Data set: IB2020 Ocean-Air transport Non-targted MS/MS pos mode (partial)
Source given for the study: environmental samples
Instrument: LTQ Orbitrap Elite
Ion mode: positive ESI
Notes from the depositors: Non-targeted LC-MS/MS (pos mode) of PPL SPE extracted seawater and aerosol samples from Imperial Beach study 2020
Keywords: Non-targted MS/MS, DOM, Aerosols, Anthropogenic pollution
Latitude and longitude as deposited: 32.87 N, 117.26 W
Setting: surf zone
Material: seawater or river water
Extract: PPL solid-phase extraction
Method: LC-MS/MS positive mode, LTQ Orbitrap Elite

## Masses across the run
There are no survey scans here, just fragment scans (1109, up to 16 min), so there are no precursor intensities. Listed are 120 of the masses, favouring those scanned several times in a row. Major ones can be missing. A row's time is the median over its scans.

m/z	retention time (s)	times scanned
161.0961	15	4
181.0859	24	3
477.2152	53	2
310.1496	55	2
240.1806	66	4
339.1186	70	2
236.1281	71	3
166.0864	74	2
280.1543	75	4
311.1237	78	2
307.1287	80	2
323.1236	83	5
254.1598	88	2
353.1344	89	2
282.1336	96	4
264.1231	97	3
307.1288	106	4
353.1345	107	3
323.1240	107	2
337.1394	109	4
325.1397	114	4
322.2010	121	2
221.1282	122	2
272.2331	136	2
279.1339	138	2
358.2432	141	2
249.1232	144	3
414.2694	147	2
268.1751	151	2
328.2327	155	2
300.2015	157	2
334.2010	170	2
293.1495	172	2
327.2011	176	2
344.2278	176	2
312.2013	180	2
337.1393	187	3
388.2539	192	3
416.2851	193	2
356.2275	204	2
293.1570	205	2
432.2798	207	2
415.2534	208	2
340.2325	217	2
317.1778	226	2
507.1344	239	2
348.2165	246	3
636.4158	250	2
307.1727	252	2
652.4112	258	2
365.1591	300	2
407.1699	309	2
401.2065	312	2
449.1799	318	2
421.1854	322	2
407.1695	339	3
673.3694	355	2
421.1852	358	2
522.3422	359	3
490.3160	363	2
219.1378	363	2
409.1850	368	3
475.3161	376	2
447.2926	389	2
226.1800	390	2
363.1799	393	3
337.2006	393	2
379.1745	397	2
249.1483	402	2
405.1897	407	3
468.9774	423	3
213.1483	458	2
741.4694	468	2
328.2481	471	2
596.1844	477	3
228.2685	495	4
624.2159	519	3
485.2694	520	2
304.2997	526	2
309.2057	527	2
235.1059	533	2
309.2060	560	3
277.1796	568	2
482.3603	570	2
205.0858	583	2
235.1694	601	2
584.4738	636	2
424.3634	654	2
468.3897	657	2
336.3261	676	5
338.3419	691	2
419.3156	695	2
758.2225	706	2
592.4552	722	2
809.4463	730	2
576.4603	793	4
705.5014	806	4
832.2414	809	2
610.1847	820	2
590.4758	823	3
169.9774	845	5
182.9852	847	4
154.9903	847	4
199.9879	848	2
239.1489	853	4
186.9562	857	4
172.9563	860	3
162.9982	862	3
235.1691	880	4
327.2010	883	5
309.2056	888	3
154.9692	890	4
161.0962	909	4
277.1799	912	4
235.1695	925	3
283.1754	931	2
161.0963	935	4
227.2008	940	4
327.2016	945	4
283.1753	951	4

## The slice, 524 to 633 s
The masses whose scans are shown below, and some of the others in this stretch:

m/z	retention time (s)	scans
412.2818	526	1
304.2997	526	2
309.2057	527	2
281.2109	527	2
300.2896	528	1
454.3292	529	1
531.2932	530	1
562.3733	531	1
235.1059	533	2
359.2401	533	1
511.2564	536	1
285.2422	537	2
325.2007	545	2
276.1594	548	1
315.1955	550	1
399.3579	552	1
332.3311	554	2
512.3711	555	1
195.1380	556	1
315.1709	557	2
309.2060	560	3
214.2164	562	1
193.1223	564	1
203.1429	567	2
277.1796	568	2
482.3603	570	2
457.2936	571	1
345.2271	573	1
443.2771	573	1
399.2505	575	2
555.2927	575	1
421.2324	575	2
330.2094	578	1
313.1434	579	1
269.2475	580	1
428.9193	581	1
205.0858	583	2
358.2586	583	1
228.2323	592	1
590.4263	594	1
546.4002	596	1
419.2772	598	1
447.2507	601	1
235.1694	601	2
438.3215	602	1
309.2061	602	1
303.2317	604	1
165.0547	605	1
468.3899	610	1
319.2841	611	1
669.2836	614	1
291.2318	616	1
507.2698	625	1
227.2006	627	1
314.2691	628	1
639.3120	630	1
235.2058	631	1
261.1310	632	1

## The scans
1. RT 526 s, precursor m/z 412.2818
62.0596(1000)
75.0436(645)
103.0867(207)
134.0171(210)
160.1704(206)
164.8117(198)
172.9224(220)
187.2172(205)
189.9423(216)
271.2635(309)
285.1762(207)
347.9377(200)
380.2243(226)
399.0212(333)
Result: Ion formula probably C19H43NO6P+.

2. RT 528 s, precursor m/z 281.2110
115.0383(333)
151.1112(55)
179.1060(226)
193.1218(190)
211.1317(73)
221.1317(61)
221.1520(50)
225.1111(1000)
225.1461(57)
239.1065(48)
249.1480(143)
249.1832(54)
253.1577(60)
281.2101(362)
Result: The ion is C17H29O3+.

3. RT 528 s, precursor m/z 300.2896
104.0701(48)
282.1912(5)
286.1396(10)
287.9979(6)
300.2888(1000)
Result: C18H38NO2+; most likely C18H37NO2 as [M+H]+. No structure assigned. (p = 0.76).
Chance of each structure:
  tetradecyl 4-aminobutanoate, CCCCCCCCCCCCCCOC(=O)CCCN as [M+H]+ (7%)
  carboxymethyl-dimethyl-tetradecylazanium, CCCCCCCCCCCCCC[N+](C)(C)CC(=O)O as [M]+ (4%)
  other (89%)
Peak formulas, by exact mass:
  m/z 104.0701 C4H10NO2+
  m/z 300.2888 C18H38NO2+ (precursor)

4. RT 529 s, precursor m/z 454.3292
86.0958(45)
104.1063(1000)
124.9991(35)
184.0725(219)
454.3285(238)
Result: Likely the lipid LPC O-14:0 (C22H48NO6P, [M+H]+). (p = 0.80).
Peak formulas, by exact mass:
  m/z 86.0958 C5H12N+
  m/z 104.1063 C5H14NO+
  m/z 184.0725 C5H15NO4P+
  m/z 454.3285 C22H49NO6P+ (precursor)

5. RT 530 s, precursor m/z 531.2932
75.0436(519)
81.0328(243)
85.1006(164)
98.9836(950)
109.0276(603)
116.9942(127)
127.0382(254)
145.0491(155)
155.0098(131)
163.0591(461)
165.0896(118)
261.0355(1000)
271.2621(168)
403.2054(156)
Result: Likely the lipid LPI O-14:0 (C23H47O11P, [M+H]+). (p = 0.71).
Peak formulas, by exact mass:
  m/z 75.0436 C3H7O2+
  m/z 81.0328 C5H5O+
  m/z 85.1006 C6H13+
  m/z 98.9836 H4O4P+
  m/z 109.0276 C6H5O2+
  m/z 127.0382 C6H7O3+
  m/z 145.0491 C6H9O4+
  m/z 155.0098 C3H8O5P+
  m/z 163.0591 C6H11O5+
  m/z 165.0896 C10H13O2+
  m/z 261.0355 C6H14O9P+
  m/z 271.2621 C17H35O2+

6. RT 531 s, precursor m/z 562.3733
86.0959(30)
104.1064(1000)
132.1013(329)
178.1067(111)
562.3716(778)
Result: Ion formula probably C32H52NO7+. (p = 0.85).
Peak formulas, by exact mass:
  m/z 104.1064 C5H14NO+
  m/z 132.1013 C6H14NO2+
  m/z 178.1067 C7H16NO4+
  m/z 562.3716 C32H52NO7+ (precursor)

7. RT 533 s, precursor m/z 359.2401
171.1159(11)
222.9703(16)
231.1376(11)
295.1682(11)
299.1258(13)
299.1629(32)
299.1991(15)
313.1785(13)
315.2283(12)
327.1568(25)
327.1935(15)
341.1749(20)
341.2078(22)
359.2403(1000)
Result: The ion is C17H36NaO6+. Another ion of the same compound would help confirm this.

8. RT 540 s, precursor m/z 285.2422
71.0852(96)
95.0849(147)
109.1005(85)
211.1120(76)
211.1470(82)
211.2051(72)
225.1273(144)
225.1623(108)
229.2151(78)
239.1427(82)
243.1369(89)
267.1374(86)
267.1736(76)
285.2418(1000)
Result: The ion is C17H33O3+. A better scan would help confirm this.

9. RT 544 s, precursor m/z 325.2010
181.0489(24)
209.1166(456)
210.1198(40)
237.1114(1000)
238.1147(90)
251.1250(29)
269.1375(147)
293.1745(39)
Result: C18H29O5+; most likely C18H28O5 as [M+H]+. No structure assigned. (p = 0.82).
Peak formulas, by exact mass:
  m/z 209.1166 C12H17O3+
  m/z 237.1114 C13H17O4+
  m/z 269.1375 C14H21O5+

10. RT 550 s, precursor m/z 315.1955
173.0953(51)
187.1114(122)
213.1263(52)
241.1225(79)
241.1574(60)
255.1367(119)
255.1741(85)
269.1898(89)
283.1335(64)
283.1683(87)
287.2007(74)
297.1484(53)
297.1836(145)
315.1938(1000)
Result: The ion is C20H27O3+. (p = 0.99).
Peak formulas, by exact mass:
  m/z 173.0953 C12H13O+
  m/z 187.1114 C13H15O+
  m/z 213.1263 C15H17O+
  m/z 241.1574 C17H21O+
  m/z 255.1367 C17H19O2+
  m/z 255.1741 C18H23O+
  m/z 283.1683 C19H23O2+
  m/z 297.1836 C20H25O2+
  m/z 315.1938 C20H27O3+ (precursor)

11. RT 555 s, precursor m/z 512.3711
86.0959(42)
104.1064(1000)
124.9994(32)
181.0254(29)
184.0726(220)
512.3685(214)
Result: The ion is C25H55NO7P+. (p = 0.99). Likely class: Glycerophospholipids.
Peak formulas, by exact mass:
  m/z 86.0959 C5H12N+
  m/z 104.1064 C5H14NO+
  m/z 184.0726 C5H15NO4P+
  m/z 512.3685 C25H55NO7P+ (precursor)

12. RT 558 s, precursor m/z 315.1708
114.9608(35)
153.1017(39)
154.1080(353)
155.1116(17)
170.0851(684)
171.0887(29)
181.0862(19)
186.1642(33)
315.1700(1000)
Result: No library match. No confident formula. Fragments with one fitting formula: 154.1080 C6H12N5+, 153.1017 C8H13N2O+.

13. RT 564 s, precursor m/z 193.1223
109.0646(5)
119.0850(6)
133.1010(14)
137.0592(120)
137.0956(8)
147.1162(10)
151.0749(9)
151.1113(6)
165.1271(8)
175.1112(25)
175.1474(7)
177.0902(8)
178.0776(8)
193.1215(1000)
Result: The ion is C12H17O2+. (p = 1.00).
Peak formulas, by exact mass:
  m/z 109.0646 C7H9O+
  m/z 119.0850 C9H11+
  m/z 133.1010 C10H13+
  m/z 137.0592 C8H9O2+
  m/z 137.0956 C9H13O+
  m/z 147.1162 C11H15+
  m/z 151.0749 C9H11O2+
  m/z 151.1113 C10H15O+
  m/z 165.1271 C11H17O+
  m/z 175.1112 C12H15O+
  m/z 177.0902 C11H13O2+
  m/z 193.1215 C12H17O2+ (precursor)

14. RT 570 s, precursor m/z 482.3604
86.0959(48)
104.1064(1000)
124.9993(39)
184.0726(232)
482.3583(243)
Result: Likely the lipid LPC O-16:0 (C24H52NO6P, [M+H]+). (p = 0.84).
Peak formulas, by exact mass:
  m/z 86.0959 C5H12N+
  m/z 104.1064 C5H14NO+
  m/z 184.0726 C5H15NO4P+
  m/z 482.3583 C24H53NO6P+ (precursor)

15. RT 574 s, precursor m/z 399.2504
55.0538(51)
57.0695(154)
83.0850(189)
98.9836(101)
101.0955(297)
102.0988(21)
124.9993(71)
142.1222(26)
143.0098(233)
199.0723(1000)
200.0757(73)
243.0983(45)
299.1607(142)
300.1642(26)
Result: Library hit: Tri(butoxyethyl)phosphate; C18H39O7P; [M+H]+; CCCCOCCOP(=O)(OCCOCCCC)OCCOCCCC. No standard was run, so an isomer is possible.
Peak formulas, by exact mass:
  m/z 57.0695 C4H9+
  m/z 83.0850 C6H11+
  m/z 98.9836 H4O4P+
  m/z 101.0955 C6H13O+
  m/z 124.9993 C2H6O4P+
  m/z 143.0098 C2H8O5P+
  m/z 199.0723 C6H16O5P+
  m/z 243.0983 C8H20O6P+
  m/z 299.1607 C12H28O6P+

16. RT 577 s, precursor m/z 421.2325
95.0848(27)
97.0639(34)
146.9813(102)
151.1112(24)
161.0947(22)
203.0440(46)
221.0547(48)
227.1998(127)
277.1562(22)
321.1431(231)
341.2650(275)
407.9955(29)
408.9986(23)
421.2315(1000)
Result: Elutes with scan 15, and together they fit one molecule, C18H39O7P, as [M+H]+ there and [M+Na]+ here. Likely Tri(butoxyethyl)phosphate, CCCCOCCOP(=O)(OCCOCCCC)OCCOCCCC or a close isomer (C18H39O7P, [M+Na]+). (p = 0.75).
Chance of each structure for C18H39O7P [M+Na]+:
  Tri(butoxyethyl)phosphate, CCCCOCCOP(=O)(OCCOCCCC)OCCOCCCC (31%)
  tris(6-hydroxyhexyl) phosphate, O=P(OCCCCCCO)(OCCCCCCO)OCCCCCCO (14%)
  tris[2-(2-methylpropoxy)ethyl] phosphate, CC(C)COCCOP(=O)(OCCOCC(C)C)OCCOCC(C)C (5%)
  other (50%)
Peak formulas, by exact mass:
  m/z 95.0848 C7H11+
  m/z 97.0639 C6H9O+
  m/z 146.9813 C2H5NaO4P+
  m/z 151.1112 C10H15O+
  m/z 161.0947 C11H13O+
  m/z 203.0440 C6H13NaO4P+
  m/z 221.0547 C6H15NaO5P+
  m/z 227.1998 C14H27O2+
  m/z 321.1431 C12H27NaO6P+
  m/z 341.2650 C18H38NaO4+
  m/z 421.2315 C18H39NaO7P+ (precursor)

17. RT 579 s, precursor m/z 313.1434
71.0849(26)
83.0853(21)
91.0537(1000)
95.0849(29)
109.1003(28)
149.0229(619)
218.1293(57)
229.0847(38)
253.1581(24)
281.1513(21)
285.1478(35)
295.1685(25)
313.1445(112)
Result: [M+H]+ of C19H20O4: Benzyl butyl phthalate, CCCCOC(=O)c1ccccc1C(=O)OCc1ccccc1, or an isomer much like it. (p = 0.92).
Peak formulas, by exact mass:
  m/z 91.0537 C7H7+
  m/z 149.0229 C8H5O3+
  m/z 313.1445 C19H21O4+ (precursor)

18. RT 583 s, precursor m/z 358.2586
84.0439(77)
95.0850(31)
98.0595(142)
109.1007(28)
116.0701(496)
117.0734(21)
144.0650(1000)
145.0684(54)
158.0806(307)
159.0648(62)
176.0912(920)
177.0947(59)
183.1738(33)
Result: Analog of aminoadipic-acid-C12:0 (CCCCCCCCCCCC(=O)NC(CCCC(=O)O)C(=O)O); mass difference +14.0157, +CH2. So [M+H]+ of C19H35NO5. Likely change: one more CH2 (methylated form or homolog).
Peak formulas, by exact mass:
  m/z 84.0439 C4H6NO+
  m/z 95.0850 C7H11+
  m/z 98.0595 C5H8NO+
  m/z 109.1007 C8H13+
  m/z 116.0701 C5H10NO2+
  m/z 144.0650 C6H10NO3+
  m/z 158.0806 C7H12NO3+
  m/z 159.0648 C7H11O4+
  m/z 176.0912 C7H14NO4+
  m/z 183.1738 C12H23O+

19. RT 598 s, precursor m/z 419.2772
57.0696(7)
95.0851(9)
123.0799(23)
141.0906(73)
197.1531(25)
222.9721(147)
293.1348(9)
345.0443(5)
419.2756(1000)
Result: The ion is C23H40NaO5+. Another ion of the same compound would help confirm this.

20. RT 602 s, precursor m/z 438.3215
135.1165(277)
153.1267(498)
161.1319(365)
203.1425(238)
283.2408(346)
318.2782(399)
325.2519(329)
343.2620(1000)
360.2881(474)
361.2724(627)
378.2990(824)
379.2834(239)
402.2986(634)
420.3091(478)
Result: The ion is C25H44NO5+. (p = 0.99).
Peak formulas, by exact mass:
  m/z 135.1165 C10H15+
  m/z 153.1267 C10H17O+
  m/z 161.1319 C12H17+
  m/z 203.1425 C14H19O+
  m/z 318.2782 C21H36NO+
  m/z 325.2519 C23H33O+
  m/z 343.2620 C23H35O2+
  m/z 360.2881 C23H38NO2+
  m/z 361.2724 C23H37O3+
  m/z 378.2990 C23H40NO3+
  m/z 379.2834 C23H39O4+
  m/z 402.2986 C25H40NO3+
  m/z 420.3091 C25H42NO4+

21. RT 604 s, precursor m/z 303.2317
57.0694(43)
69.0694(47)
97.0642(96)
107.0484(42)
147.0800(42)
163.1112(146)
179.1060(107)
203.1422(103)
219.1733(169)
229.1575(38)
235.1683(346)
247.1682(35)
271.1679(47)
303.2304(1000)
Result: The ion is C20H31O2+. (p = 1.00).
Peak formulas, by exact mass:
  m/z 57.0694 C4H9+
  m/z 69.0694 C5H9+
  m/z 97.0642 C6H9O+
  m/z 107.0484 C7H7O+
  m/z 147.0800 C10H11O+
  m/z 163.1112 C11H15O+
  m/z 179.1060 C11H15O2+
  m/z 203.1422 C14H19O+
  m/z 219.1733 C15H23O+
  m/z 229.1575 C16H21O+
  m/z 235.1683 C15H23O2+
  m/z 247.1682 C16H23O2+
  m/z 303.2304 C20H31O2+ (precursor)

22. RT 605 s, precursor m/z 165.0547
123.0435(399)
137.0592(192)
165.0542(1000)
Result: The ion is C9H9O3+. (p = 1.00).
Peak formulas, by exact mass:
  m/z 123.0435 C7H7O2+
  m/z 137.0592 C8H9O2+
  m/z 165.0542 C9H9O3+ (precursor)

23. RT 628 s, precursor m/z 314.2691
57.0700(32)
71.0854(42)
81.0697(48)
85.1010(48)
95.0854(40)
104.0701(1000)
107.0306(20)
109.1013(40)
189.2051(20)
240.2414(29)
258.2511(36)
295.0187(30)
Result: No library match. Ranked ion formulas (unconfirmed): C18H36NO3+, score 0.88. The first would be C18H35NO3 as [M+H]+. Assuming C18H36NO3+: fragments: 109.1013 C8H13+, 104.0701 C4H10NO2+, 95.0854 C7H11+, 85.1010 C6H13+, 81.0697 C6H9+, 71.0854 C5H11+.

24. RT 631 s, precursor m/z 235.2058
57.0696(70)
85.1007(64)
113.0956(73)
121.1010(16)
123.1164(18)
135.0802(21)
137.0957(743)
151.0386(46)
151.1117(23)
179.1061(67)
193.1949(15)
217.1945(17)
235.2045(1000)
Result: The ion is C16H27O+. (p = 0.98).
Peak formulas, by exact mass:
  m/z 57.0696 C4H9+
  m/z 85.1007 C6H13+
  m/z 113.0956 C7H13O+
  m/z 137.0957 C9H13O+
  m/z 235.2045 C16H27O+ (precursor)

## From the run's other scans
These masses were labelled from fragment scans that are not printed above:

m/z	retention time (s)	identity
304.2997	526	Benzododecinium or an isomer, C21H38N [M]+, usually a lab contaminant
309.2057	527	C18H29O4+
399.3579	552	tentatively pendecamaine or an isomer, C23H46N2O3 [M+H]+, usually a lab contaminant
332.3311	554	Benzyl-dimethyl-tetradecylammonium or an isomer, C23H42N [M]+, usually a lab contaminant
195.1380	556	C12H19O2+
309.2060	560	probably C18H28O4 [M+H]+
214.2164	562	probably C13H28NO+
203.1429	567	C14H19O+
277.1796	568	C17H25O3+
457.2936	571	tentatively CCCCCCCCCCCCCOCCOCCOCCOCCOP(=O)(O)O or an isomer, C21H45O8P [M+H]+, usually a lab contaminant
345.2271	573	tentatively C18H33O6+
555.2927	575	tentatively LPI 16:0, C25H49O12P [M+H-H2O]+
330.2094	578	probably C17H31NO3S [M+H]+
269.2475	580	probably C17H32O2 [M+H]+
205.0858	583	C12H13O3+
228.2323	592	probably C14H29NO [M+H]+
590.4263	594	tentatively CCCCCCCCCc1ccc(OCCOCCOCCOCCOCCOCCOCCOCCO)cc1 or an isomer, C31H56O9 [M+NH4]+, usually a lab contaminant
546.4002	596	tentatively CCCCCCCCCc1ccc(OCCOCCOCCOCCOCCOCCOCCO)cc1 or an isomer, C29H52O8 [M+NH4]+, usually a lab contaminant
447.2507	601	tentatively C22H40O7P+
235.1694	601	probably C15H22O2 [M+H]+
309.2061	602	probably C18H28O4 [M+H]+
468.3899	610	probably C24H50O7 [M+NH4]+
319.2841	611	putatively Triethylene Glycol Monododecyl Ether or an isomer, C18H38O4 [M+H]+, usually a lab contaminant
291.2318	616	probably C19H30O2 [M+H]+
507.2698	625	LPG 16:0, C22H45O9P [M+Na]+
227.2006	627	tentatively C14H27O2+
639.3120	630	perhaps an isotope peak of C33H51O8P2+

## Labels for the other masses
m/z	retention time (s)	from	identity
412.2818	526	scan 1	tentatively C19H43NO6P+
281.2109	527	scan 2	probably C17H29O3+
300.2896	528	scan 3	probably C18H37NO2 [M+H]+
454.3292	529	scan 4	likely LPC O-14:0, C22H48NO6P [M+H]+
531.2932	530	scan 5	likely LPI O-14:0, C23H47O11P [M+H]+
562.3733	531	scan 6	tentatively C32H52NO7+
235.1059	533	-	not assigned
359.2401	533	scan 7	probably C17H36NaO6+
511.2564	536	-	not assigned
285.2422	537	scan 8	probably C17H33O3+
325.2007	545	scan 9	probably C18H28O5 [M+H]+
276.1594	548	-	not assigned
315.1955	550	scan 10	C20H27O3+
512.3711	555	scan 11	C25H55NO7P+
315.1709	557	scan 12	not assigned
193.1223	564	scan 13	C12H17O2+
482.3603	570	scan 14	likely LPC O-16:0, C24H52NO6P [M+H]+
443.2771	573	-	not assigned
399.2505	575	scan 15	putatively Tri(butoxyethyl)phosphate, C18H39O7P [M+H]+, usually a lab contaminant
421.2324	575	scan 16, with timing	probably [M+Na]+ of the molecule that gives 399.2505 (putatively Tri(butoxyethyl)phosphate), usually a lab contaminant
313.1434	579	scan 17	Benzyl butyl phthalate or an isomer, C19H20O4 [M+H]+, usually a lab contaminant
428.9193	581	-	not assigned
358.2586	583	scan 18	probably C19H35NO5 [M+H]+
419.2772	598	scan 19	probably C23H40NaO5+
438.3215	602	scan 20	C25H44NO5+
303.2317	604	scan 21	C20H31O2+
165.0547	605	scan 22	C9H9O3+
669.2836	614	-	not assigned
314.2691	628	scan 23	not assigned
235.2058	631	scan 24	C16H27O+
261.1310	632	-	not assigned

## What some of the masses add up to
- At 575 s, 2 masses probably come from one molecule, putatively Tri(butoxyethyl)phosphate (C18H39O7P), usually a lab contaminant: 399.2505 [M+H]+ and 421.2324 [M+Na]+.